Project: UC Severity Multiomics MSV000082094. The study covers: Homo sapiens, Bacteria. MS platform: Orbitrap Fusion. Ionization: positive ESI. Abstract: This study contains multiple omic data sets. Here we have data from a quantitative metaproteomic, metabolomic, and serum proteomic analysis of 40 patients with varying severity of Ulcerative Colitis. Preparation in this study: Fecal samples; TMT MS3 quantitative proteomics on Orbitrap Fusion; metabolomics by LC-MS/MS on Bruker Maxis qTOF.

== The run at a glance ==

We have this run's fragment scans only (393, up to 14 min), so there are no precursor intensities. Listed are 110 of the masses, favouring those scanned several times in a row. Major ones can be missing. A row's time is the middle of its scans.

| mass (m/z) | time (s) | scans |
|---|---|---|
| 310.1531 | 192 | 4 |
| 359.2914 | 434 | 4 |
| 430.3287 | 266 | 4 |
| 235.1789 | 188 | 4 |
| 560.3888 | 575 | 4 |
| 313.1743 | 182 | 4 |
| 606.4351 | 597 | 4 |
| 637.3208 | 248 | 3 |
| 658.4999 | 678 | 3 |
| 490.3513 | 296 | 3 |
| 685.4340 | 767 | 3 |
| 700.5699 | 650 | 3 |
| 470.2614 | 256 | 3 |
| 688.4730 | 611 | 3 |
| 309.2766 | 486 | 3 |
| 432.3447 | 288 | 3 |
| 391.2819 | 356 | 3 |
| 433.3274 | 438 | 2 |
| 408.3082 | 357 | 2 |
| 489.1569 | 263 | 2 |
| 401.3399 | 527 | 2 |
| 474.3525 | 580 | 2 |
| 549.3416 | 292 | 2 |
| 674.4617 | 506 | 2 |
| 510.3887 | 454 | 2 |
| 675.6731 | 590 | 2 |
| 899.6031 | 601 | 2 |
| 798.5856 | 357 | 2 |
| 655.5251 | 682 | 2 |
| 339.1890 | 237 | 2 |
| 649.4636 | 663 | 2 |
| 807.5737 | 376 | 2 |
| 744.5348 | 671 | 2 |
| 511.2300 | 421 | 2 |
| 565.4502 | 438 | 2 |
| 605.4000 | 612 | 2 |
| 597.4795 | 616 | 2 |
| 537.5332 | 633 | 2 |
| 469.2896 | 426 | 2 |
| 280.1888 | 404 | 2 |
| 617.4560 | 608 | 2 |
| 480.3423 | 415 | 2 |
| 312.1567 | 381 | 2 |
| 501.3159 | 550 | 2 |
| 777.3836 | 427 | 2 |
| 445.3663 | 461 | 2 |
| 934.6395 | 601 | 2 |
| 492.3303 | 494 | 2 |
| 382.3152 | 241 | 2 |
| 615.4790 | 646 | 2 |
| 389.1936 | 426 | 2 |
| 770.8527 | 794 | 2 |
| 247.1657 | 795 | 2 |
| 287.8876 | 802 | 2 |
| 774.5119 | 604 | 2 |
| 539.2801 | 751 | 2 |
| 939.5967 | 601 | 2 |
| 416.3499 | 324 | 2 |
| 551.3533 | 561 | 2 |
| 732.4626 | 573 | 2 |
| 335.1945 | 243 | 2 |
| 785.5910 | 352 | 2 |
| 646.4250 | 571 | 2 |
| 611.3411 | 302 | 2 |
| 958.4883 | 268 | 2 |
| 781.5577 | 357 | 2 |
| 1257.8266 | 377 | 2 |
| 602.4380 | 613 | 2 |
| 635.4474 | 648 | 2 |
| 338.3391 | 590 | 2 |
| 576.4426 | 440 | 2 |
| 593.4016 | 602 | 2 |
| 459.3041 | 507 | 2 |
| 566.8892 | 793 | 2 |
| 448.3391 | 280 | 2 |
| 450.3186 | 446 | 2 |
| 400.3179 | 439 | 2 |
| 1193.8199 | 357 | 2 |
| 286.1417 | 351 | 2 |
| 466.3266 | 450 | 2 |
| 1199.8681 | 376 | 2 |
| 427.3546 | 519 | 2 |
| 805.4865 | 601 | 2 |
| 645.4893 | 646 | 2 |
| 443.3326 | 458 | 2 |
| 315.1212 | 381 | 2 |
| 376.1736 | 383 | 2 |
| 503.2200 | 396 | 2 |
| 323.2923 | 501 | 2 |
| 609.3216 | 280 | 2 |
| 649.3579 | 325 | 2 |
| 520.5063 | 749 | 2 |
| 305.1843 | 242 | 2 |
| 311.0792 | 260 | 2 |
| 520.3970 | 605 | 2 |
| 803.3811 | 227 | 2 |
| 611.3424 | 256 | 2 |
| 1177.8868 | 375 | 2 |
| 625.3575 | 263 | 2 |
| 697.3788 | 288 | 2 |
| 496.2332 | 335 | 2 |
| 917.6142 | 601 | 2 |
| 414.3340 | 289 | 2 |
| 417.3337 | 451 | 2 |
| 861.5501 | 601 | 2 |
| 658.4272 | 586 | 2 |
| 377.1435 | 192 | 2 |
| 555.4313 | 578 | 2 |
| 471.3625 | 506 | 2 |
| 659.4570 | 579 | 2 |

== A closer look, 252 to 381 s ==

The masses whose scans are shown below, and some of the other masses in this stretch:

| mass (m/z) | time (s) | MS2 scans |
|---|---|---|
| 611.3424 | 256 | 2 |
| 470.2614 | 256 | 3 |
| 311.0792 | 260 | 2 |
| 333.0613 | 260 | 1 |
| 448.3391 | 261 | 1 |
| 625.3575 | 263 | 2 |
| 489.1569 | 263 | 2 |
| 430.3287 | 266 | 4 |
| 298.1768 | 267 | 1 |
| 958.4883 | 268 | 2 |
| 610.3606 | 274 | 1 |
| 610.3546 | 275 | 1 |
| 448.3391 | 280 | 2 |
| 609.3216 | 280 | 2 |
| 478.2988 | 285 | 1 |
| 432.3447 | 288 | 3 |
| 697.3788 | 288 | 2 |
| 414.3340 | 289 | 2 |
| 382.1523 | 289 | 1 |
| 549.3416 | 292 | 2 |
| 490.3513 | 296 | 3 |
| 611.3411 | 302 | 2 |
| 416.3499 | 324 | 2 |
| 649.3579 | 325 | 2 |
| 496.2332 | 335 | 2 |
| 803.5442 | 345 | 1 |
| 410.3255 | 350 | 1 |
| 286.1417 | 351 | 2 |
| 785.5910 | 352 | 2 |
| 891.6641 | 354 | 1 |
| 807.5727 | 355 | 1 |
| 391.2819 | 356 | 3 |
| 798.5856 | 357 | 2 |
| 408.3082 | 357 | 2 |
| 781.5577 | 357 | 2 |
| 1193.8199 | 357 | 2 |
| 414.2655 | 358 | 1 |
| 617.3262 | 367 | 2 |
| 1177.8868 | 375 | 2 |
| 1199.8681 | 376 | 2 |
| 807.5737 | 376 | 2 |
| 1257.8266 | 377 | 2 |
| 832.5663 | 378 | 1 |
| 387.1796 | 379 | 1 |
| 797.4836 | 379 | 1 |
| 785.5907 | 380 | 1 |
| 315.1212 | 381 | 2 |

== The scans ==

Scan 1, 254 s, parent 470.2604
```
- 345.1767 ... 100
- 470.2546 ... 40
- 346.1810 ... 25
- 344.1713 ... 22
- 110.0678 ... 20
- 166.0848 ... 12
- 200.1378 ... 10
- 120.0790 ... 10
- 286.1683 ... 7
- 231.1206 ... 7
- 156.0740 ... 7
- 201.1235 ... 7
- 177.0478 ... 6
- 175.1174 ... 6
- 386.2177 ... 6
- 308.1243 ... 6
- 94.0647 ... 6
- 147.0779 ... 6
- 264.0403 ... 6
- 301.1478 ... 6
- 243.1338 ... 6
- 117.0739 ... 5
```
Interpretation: Best ion formula, uncertain: C26H36N3O5+. This scan alone may not settle the call. (p = 0.70).
Annotated peaks: 94.0647: C6H8N+ | 120.0790: C8H10N+ | 166.0848: C9H12NO2+ | 200.1378: C9H18N3O2+ | 201.1235: C9H17N2O3+ | 231.1206: C11H19O5+ | 243.1338: C11H19N2O4+ | 345.1767: C19H25N2O4+

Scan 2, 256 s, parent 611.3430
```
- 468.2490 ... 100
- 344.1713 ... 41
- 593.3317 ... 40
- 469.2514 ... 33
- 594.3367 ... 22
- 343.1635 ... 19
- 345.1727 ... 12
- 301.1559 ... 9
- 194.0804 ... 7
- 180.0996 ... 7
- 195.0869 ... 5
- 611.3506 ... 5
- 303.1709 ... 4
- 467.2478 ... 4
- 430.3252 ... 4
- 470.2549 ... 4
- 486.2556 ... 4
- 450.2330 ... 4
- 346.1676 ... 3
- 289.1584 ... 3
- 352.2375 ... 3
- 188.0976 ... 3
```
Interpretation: Losses from the precursor: H2O to 593.3317. Formula candidates: C38H47N2O5+ 0.19.

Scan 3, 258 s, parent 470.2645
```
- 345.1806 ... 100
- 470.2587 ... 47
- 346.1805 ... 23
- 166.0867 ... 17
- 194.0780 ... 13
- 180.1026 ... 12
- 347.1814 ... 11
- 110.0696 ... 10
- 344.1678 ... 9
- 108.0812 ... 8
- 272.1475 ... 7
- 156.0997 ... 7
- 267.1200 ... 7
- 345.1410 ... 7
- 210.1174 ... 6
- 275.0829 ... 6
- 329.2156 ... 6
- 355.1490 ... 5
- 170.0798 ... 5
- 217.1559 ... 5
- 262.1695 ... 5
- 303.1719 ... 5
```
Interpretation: Best ion formula, uncertain: C26H36N3O5+. This scan alone may not settle the call. (p = 0.71).
Annotated peaks: 108.0812: C7H10N+ | 110.0696: C5H8N3+ | 156.0997: C8H14NO2+ | 166.0867: C9H12NO2+ | 170.0798: C8H12NO3+ | 180.1026: C10H14NO2+ | 194.0780: C5H12N3O5+ | 267.1200: C14H19O5+ | 272.1475: C13H22NO5+ | 345.1410: C18H21N2O5+ | 346.1805: C23H24NO2+ | 355.1490: C21H23O5+ | 470.2587: C26H36N3O5+ precursor

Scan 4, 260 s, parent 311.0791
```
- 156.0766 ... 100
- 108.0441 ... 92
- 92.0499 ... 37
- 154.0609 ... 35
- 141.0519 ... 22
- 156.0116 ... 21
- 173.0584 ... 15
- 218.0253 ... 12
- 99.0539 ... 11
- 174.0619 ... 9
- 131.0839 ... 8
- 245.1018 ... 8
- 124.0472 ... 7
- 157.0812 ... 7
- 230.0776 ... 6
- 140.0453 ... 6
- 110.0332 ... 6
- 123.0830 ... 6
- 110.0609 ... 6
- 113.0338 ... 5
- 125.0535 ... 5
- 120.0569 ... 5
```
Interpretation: C12H14N4O4S, [M+H]+: Sulfadimethoxine or an isomer (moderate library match). COc1cc(NS(=O)(=O)c2ccc(N)cc2)nc(OC)n1 Could also be Sulfadoxine (COc1ncnc(NS(=O)(=O)c2ccc(N)cc2)c1OC). (Benzenoids / Benzene and substituted derivatives).
Annotated peaks: 92.0499: C6H6N+ | 99.0539: C4H7N2O+ | 108.0441: C6H6NO+ | 110.0609: C6H8NO+ | 125.0535: C2H9N2O4+ | 140.0453: C5H6N3O2+ | 154.0609: C6H8N3O2+ | 156.0116: C6H6NO2S+ | 156.0766: C6H10N3O2+ | 218.0253: C11H8NO2S+ | 245.1018: C12H13N4O2+

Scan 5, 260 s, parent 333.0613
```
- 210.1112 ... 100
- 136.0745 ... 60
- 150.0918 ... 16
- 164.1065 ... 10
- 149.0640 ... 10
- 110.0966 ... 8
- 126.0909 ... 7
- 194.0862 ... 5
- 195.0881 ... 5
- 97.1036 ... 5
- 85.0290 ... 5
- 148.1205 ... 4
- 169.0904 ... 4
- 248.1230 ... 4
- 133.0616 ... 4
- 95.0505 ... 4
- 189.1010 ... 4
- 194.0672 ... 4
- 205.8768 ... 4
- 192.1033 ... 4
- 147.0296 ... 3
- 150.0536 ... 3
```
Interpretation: Elutes with scan 4, and the two masses fit one molecule, C12H14N4O4S, as [M+H]+ there and [M+Na]+ here. [M+Na]+ of C12H14N4O4S, probably Sulfadimethoxine, COc1cc(NS(=O)(=O)c2ccc(N)cc2)nc(OC)n1. (p = 0.73). Class: Benzene and substituted derivatives. Another ion of the same compound would help confirm this.
Annotated peaks: 85.0290: C4H5O2+ | 110.0966: C7H12N+ | 126.0909: C7H12NO+ | 136.0745: C8H10NO+ | 150.0918: C9H12NO+ | 164.1065: C10H14NO+

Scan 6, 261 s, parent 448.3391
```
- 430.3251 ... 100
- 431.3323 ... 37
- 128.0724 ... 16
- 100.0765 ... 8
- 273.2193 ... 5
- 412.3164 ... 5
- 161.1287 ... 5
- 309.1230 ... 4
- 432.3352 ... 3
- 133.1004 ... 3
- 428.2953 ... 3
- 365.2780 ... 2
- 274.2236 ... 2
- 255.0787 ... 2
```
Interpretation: Ion formula C27H46NO4+; adduct and structure open. This scan alone may not settle the call.

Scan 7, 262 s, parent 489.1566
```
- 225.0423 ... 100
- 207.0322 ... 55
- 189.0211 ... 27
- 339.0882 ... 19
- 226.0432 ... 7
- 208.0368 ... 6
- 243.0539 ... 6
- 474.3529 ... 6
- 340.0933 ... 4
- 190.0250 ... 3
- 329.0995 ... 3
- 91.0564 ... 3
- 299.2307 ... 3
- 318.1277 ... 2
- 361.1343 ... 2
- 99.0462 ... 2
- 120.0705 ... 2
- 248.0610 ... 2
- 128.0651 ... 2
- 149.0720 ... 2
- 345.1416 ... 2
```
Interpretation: Likely siloxane background ion. (p = 0.95)

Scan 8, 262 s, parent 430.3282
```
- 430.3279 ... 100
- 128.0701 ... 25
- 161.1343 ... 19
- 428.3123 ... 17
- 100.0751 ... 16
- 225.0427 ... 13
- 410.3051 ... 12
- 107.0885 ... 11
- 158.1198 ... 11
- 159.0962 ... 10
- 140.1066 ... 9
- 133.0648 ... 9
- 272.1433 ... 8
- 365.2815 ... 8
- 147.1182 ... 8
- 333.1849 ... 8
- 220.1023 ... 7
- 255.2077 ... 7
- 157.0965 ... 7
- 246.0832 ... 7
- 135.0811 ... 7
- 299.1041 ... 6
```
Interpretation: Best ion formula, uncertain: C27H44NO3+.

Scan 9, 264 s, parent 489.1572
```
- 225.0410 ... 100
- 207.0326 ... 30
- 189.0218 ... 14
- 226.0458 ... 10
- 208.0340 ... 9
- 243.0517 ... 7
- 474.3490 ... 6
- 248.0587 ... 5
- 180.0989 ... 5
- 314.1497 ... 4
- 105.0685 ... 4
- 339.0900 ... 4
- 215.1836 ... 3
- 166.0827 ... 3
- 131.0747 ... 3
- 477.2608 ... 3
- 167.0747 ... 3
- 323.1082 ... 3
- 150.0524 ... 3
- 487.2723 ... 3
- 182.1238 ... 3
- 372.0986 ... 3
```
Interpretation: Likely siloxane background ion. This scan alone may not settle the call. (p = 0.93)

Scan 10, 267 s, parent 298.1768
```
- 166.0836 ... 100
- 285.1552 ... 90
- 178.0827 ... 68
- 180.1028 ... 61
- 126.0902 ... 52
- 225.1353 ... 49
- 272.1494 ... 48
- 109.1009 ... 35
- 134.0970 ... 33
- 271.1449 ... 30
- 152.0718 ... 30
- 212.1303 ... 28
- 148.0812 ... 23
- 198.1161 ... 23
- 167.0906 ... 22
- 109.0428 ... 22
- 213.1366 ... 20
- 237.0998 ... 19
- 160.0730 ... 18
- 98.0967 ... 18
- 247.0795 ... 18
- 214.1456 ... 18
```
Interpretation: Fragments with one fitting formula: 109.1009 C8H13+, 98.0967 C6H12N+.

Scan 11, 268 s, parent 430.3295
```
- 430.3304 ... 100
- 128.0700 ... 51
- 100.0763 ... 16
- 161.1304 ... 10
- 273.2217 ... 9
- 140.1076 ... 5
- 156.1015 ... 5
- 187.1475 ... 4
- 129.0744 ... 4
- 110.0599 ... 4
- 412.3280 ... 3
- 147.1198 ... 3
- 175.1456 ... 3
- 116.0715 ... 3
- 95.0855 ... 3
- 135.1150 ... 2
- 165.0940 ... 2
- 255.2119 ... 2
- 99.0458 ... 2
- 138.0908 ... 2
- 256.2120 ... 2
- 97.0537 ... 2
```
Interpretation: Best ion formula, uncertain: C27H44NO3+. (p = 0.79).
Annotated peaks: 95.0855: C7H11+ | 100.0763: C5H10NO+ | 110.0599: C6H8NO+ | 116.0715: C5H10NO2+ | 128.0700: C6H10NO2+ | 135.1150: C10H15+ | 138.0908: C8H12NO+ | 140.1076: C8H14NO+ | 156.1015: C8H14NO2+ | 161.1304: C12H17+ | 175.1456: C13H19+ | 187.1475: C14H19+ | 255.2119: C19H27+ | 273.2217: C19H29O+ | 430.3304: C27H44NO3+ precursor

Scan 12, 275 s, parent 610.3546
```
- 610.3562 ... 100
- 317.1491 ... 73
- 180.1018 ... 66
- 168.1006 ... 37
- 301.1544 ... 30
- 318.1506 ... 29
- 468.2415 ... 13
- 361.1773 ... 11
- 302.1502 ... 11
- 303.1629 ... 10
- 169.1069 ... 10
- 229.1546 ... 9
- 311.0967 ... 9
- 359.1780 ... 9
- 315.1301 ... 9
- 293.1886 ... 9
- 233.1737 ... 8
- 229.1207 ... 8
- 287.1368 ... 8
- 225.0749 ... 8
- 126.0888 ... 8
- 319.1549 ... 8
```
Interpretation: Best ion formula, uncertain: C33H48N5O6+. Another ion of the same compound would help confirm this. (p = 0.61).
Annotated peaks: 168.1006: C9H14NO2+ | 180.1018: C10H14NO2+ | 229.1207: C15H17O2+ | 229.1546: C11H21N2O3+ | 293.1886: C21H25O+ | 303.1629: C12H23N4O5+ | 311.0967: C12H15N4O6+ | 610.3562: C33H48N5O6+ precursor

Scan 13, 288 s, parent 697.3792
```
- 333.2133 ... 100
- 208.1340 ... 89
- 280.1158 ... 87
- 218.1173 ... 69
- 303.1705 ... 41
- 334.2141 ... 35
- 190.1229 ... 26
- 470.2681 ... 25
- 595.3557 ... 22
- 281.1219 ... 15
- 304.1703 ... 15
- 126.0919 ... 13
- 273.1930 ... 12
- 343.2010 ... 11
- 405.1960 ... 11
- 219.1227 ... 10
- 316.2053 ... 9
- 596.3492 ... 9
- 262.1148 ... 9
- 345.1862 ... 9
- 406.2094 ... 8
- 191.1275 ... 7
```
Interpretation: Not annotated.

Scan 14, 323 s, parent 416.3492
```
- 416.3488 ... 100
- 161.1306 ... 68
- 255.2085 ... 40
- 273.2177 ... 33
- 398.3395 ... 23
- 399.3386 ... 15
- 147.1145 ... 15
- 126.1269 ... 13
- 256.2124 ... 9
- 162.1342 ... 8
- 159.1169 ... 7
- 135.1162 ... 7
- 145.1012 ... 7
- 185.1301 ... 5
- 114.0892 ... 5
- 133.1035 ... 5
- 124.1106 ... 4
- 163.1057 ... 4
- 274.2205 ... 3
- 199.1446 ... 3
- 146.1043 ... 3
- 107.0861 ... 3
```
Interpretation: Formula C27H45NO2, ion [M+H]+. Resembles Tomatidine (CC1CCC2(NC1)OC1CC3C4CCC5CC(O)CCC5(C)C4CCC3(C)C1C2C) but not peak for peak; possibly an isomer. Compound class: Lipids and lipid-like molecules > Steroids and steroid derivatives.
Annotated peaks: 107.0861: C8H11+ | 114.0892: C6H12NO+ | 124.1106: C8H14N+ | 126.1269: C8H16N+ | 135.1162: C10H15+ | 145.1012: C11H13+ | 159.1169: C12H15+ | 161.1306: C12H17+ | 255.2085: C19H27+ | 273.2177: C19H29O+ | 398.3395: C27H44NO+ | 416.3488: C27H46NO2+ precursor

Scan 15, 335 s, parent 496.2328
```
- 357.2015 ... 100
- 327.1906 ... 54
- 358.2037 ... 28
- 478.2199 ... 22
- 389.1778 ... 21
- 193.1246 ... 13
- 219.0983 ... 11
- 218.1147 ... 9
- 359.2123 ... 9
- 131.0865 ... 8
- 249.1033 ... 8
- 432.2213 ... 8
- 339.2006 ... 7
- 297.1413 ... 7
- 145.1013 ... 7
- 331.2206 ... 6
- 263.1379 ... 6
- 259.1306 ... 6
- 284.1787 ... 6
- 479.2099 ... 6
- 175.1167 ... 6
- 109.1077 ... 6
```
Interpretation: Losses from the precursor: H2O to 478.2199. Fragments with one fitting formula: 145.1013 C11H13+.

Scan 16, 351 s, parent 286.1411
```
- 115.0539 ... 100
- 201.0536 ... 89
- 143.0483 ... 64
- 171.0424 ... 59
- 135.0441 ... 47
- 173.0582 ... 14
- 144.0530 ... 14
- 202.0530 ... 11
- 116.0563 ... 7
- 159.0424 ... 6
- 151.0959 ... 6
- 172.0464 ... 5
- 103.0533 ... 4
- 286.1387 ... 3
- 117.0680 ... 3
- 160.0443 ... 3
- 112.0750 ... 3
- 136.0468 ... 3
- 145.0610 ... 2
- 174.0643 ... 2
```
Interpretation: Neutral formula C17H19NO3 ([M+H]+); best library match Piperine, SMILES O=C(C=CC=Cc1ccc2c(c1)OCO2)N1CCCCC1. No standard was run, so an isomer is possible. Compound class: Alkaloids and derivatives.
Annotated peaks: 103.0533: C8H7+ | 112.0750: C6H10NO+ (*C(=O)N1CCCCC1) | 115.0539: C9H7+ | 117.0680: C9H9+ | 135.0441: C8H7O2+ | 143.0483: C10H7O+ | 159.0424: C10H7O2+ | 171.0424: C11H7O2+ | 173.0582: C11H9O2+ (*C=CC=Cc1ccc2c(c1)OCO2) | 201.0536: C12H9O3+ (*C(=O)C=CC=Cc1ccc2c(c1)OCO2)

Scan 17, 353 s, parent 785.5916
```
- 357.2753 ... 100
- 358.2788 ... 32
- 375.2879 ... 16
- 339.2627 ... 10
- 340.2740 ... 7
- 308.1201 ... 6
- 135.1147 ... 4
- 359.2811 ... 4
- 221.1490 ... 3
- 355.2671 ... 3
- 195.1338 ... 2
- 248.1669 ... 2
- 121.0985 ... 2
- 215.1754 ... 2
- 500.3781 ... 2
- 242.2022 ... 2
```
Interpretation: Ion formula C48H81O8+; adduct and structure open. (p = 0.99). Class: Steroids and steroid derivatives.
Annotated peaks: 135.1147: C10H15+ | 357.2753: C24H37O2+ | 375.2879: C24H39O3+

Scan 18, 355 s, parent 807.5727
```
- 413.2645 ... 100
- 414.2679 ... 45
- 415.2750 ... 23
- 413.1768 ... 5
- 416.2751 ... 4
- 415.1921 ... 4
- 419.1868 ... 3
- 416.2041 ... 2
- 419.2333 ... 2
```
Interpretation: Ion formula C48H80NaO8+; adduct and structure open. (p = 0.96). Class: Steroids and steroid derivatives.
Candidates for C24H40O4 [2M+Na]+, with the chance of each: ChenoDeoxyCholic acid, CC(CCC(=O)O)C1CCC2C3C(O)CC4CC(O)CCC4(C)C3CCC12C, p=12% | Hyodeoxycholic acid, CC(CCC(=O)O)C1CCC2C3CC(O)C4CC(O)CCC4(C)C3CCC12C, p=9% | CC(CCC(=O)O)C1CCC2C3CCC4CC(O)CCC4(C)C3C(O)CC12C, p=7% | Isodeoxycholic acid, CC(CCC(=O)O)C1CCC2C3C(O)CC4CCCCC4(C)C3CC(O)C12C, p=3% | other, p=69%

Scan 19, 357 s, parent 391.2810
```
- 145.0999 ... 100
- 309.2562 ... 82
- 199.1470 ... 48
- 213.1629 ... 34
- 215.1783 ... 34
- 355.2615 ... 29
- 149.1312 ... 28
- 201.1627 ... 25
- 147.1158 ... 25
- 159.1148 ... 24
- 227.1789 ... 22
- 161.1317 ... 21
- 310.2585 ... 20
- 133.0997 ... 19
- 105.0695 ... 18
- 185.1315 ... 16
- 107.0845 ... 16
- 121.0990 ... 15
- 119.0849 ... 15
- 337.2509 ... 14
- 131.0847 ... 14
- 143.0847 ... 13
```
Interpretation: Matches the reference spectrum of 12-Ketolithocholic acid. Formula C24H38O4, ion [M+H]+, structure C1C(=O)C2(C)C(C(C)CCC(=O)O)CCC2C2CCC3CC(O)CCC3(C)C12. Regioisomers cannot be ruled out by MS2. Class: Steroids and steroid derivatives.
Annotated peaks: 105.0695: C8H9+ | 107.0845: C8H11+ | 119.0849: C9H11+ | 131.0847: C10H11+ | 133.0997: C10H13+ | 145.0999: C11H13+ | 147.1158: C11H15+ | 149.1312: C11H17+ | 159.1148: C12H15+ | 161.1317: C12H17+ | 185.1315: C14H17+ | 199.1470: C15H19+ | 201.1627: C15H21+ | 213.1629: C16H21+ | 215.1783: C16H23+ | 227.1789: C17H23+ | 309.2562: C23H33+ | 337.2509: C24H33O+ | 355.2615: C24H35O2+

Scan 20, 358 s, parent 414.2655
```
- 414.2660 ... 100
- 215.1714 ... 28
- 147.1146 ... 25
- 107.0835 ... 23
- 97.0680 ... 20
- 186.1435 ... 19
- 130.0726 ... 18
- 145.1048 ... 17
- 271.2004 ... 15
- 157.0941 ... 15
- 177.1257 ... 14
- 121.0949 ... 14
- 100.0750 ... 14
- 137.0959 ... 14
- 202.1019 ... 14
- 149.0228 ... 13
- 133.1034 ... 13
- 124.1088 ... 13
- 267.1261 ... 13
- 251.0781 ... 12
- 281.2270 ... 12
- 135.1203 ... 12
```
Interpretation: Best ion formula, uncertain: C22H40NO4S+. (p = 0.66).
Annotated peaks: 100.0750: C5H10NO+ | 107.0835: C8H11+ | 133.1034: C7H17S+ | 137.0959: C9H13O+ | 145.1048: C8H17S+ | 147.1146: C11H15+ | 149.0228: C8H5O3+ | 177.1257: C12H17O+ | 414.2660: C22H40NO4S+ precursor

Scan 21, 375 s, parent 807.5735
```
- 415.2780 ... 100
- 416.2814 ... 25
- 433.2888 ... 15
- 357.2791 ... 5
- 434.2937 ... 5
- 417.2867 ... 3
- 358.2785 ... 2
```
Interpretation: Ion formula C48H80NaO8+; adduct and structure open. (p = 0.97). Class: Steroids and steroid derivatives.
Annotated peaks: 357.2791: C24H37O2+ | 415.2780: C24H40NaO4+

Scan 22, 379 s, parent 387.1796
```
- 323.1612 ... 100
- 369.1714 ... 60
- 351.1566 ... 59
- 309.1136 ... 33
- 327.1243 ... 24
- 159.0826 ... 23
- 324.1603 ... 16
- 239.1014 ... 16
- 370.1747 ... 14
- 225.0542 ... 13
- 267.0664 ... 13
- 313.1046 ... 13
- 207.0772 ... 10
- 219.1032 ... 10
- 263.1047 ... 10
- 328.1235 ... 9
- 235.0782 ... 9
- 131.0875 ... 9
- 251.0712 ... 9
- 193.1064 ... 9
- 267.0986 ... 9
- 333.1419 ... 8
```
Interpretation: Likely formula C22H26O6 ([M+H]+, ion C22H27O6+). (p = 0.86).
Annotated peaks: 193.1064: C8H17O5+ | 225.0542: C14H9O3+ | 267.0986: C17H15O3+ | 309.1136: C19H17O4+ | 313.1046: C18H17O5+ | 323.1612: C21H23O3+ | 327.1243: C19H19O5+ | 351.1566: C22H23O4+ | 369.1714: C22H25O5+

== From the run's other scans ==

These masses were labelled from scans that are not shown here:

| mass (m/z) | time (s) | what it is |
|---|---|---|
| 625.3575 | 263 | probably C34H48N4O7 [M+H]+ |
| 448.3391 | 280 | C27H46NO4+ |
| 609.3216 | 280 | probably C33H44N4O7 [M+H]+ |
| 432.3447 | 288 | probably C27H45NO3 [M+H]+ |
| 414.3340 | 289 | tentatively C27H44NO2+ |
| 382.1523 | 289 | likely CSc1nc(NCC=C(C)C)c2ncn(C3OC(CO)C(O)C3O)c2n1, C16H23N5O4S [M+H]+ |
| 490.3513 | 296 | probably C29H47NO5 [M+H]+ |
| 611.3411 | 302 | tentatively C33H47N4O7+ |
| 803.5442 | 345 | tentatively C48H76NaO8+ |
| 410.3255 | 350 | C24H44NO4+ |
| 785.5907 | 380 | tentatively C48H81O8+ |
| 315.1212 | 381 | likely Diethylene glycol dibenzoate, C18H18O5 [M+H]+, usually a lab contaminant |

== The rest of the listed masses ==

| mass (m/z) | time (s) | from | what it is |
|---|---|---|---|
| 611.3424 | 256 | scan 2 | not assigned |
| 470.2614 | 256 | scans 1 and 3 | tentatively C26H36N3O5+ |
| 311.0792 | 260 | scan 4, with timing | probably [M+H]+ of the molecule that gives 333.0613 (likely Sulfadimethoxine), often an added standard |
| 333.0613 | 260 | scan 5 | likely Sulfadimethoxine, C12H14N4O4S [M+Na]+, often an added standard |
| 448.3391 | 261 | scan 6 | probably C27H46NO4+ |
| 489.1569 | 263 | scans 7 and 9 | probably a siloxane background ion |
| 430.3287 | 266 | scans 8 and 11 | tentatively C27H44NO3+ |
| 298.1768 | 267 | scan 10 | not assigned |
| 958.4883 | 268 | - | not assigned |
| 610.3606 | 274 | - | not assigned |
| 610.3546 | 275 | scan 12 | tentatively C33H48N5O6+ |
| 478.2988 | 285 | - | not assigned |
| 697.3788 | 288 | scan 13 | not assigned |
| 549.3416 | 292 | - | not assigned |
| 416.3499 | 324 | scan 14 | tentatively Tomatidine or an isomer, C27H45NO2 [M+H]+ |
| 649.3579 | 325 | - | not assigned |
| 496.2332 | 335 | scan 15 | not assigned |
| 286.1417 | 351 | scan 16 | putatively Piperine, C17H19NO3 [M+H]+ |
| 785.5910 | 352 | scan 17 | C48H81O8+ |
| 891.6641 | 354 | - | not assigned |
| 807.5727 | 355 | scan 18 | C48H80NaO8+ |
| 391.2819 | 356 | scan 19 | putatively 12-Ketolithocholic acid, C24H38O4 [M+H]+ |
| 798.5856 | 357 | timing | probably [2M+NH4]+ of the molecule that gives 391.2819 (putatively 12-Ketolithocholic acid) |
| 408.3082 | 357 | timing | probably [M+NH4]+ of the molecule that gives 391.2819 (putatively 12-Ketolithocholic acid) |
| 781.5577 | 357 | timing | probably [2M+H]+ of the molecule that gives 391.2819 (putatively 12-Ketolithocholic acid) |
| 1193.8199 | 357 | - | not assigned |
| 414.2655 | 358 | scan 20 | tentatively C22H40NO4S+ |
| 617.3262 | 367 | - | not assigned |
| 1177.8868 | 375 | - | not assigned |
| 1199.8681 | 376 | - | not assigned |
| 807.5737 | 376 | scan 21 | C48H80NaO8+ |
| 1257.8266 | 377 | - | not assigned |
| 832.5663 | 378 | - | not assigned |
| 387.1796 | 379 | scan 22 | probably C22H26O6 [M+H]+ |
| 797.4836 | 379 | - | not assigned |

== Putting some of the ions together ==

- At 260 s, 2 masses probably come from one molecule, likely Sulfadimethoxine (C12H14N4O4S), often an added standard: 333.0613 [M+Na]+ and 311.0792 [M+H]+.
- At 356 s, 4 masses probably come from one molecule, putatively 12-Ketolithocholic acid (C24H38O4): 391.2819 [M+H]+, 408.3082 [M+NH4]+, 781.5577 [2M+H]+ and 798.5856 [2M+NH4]+.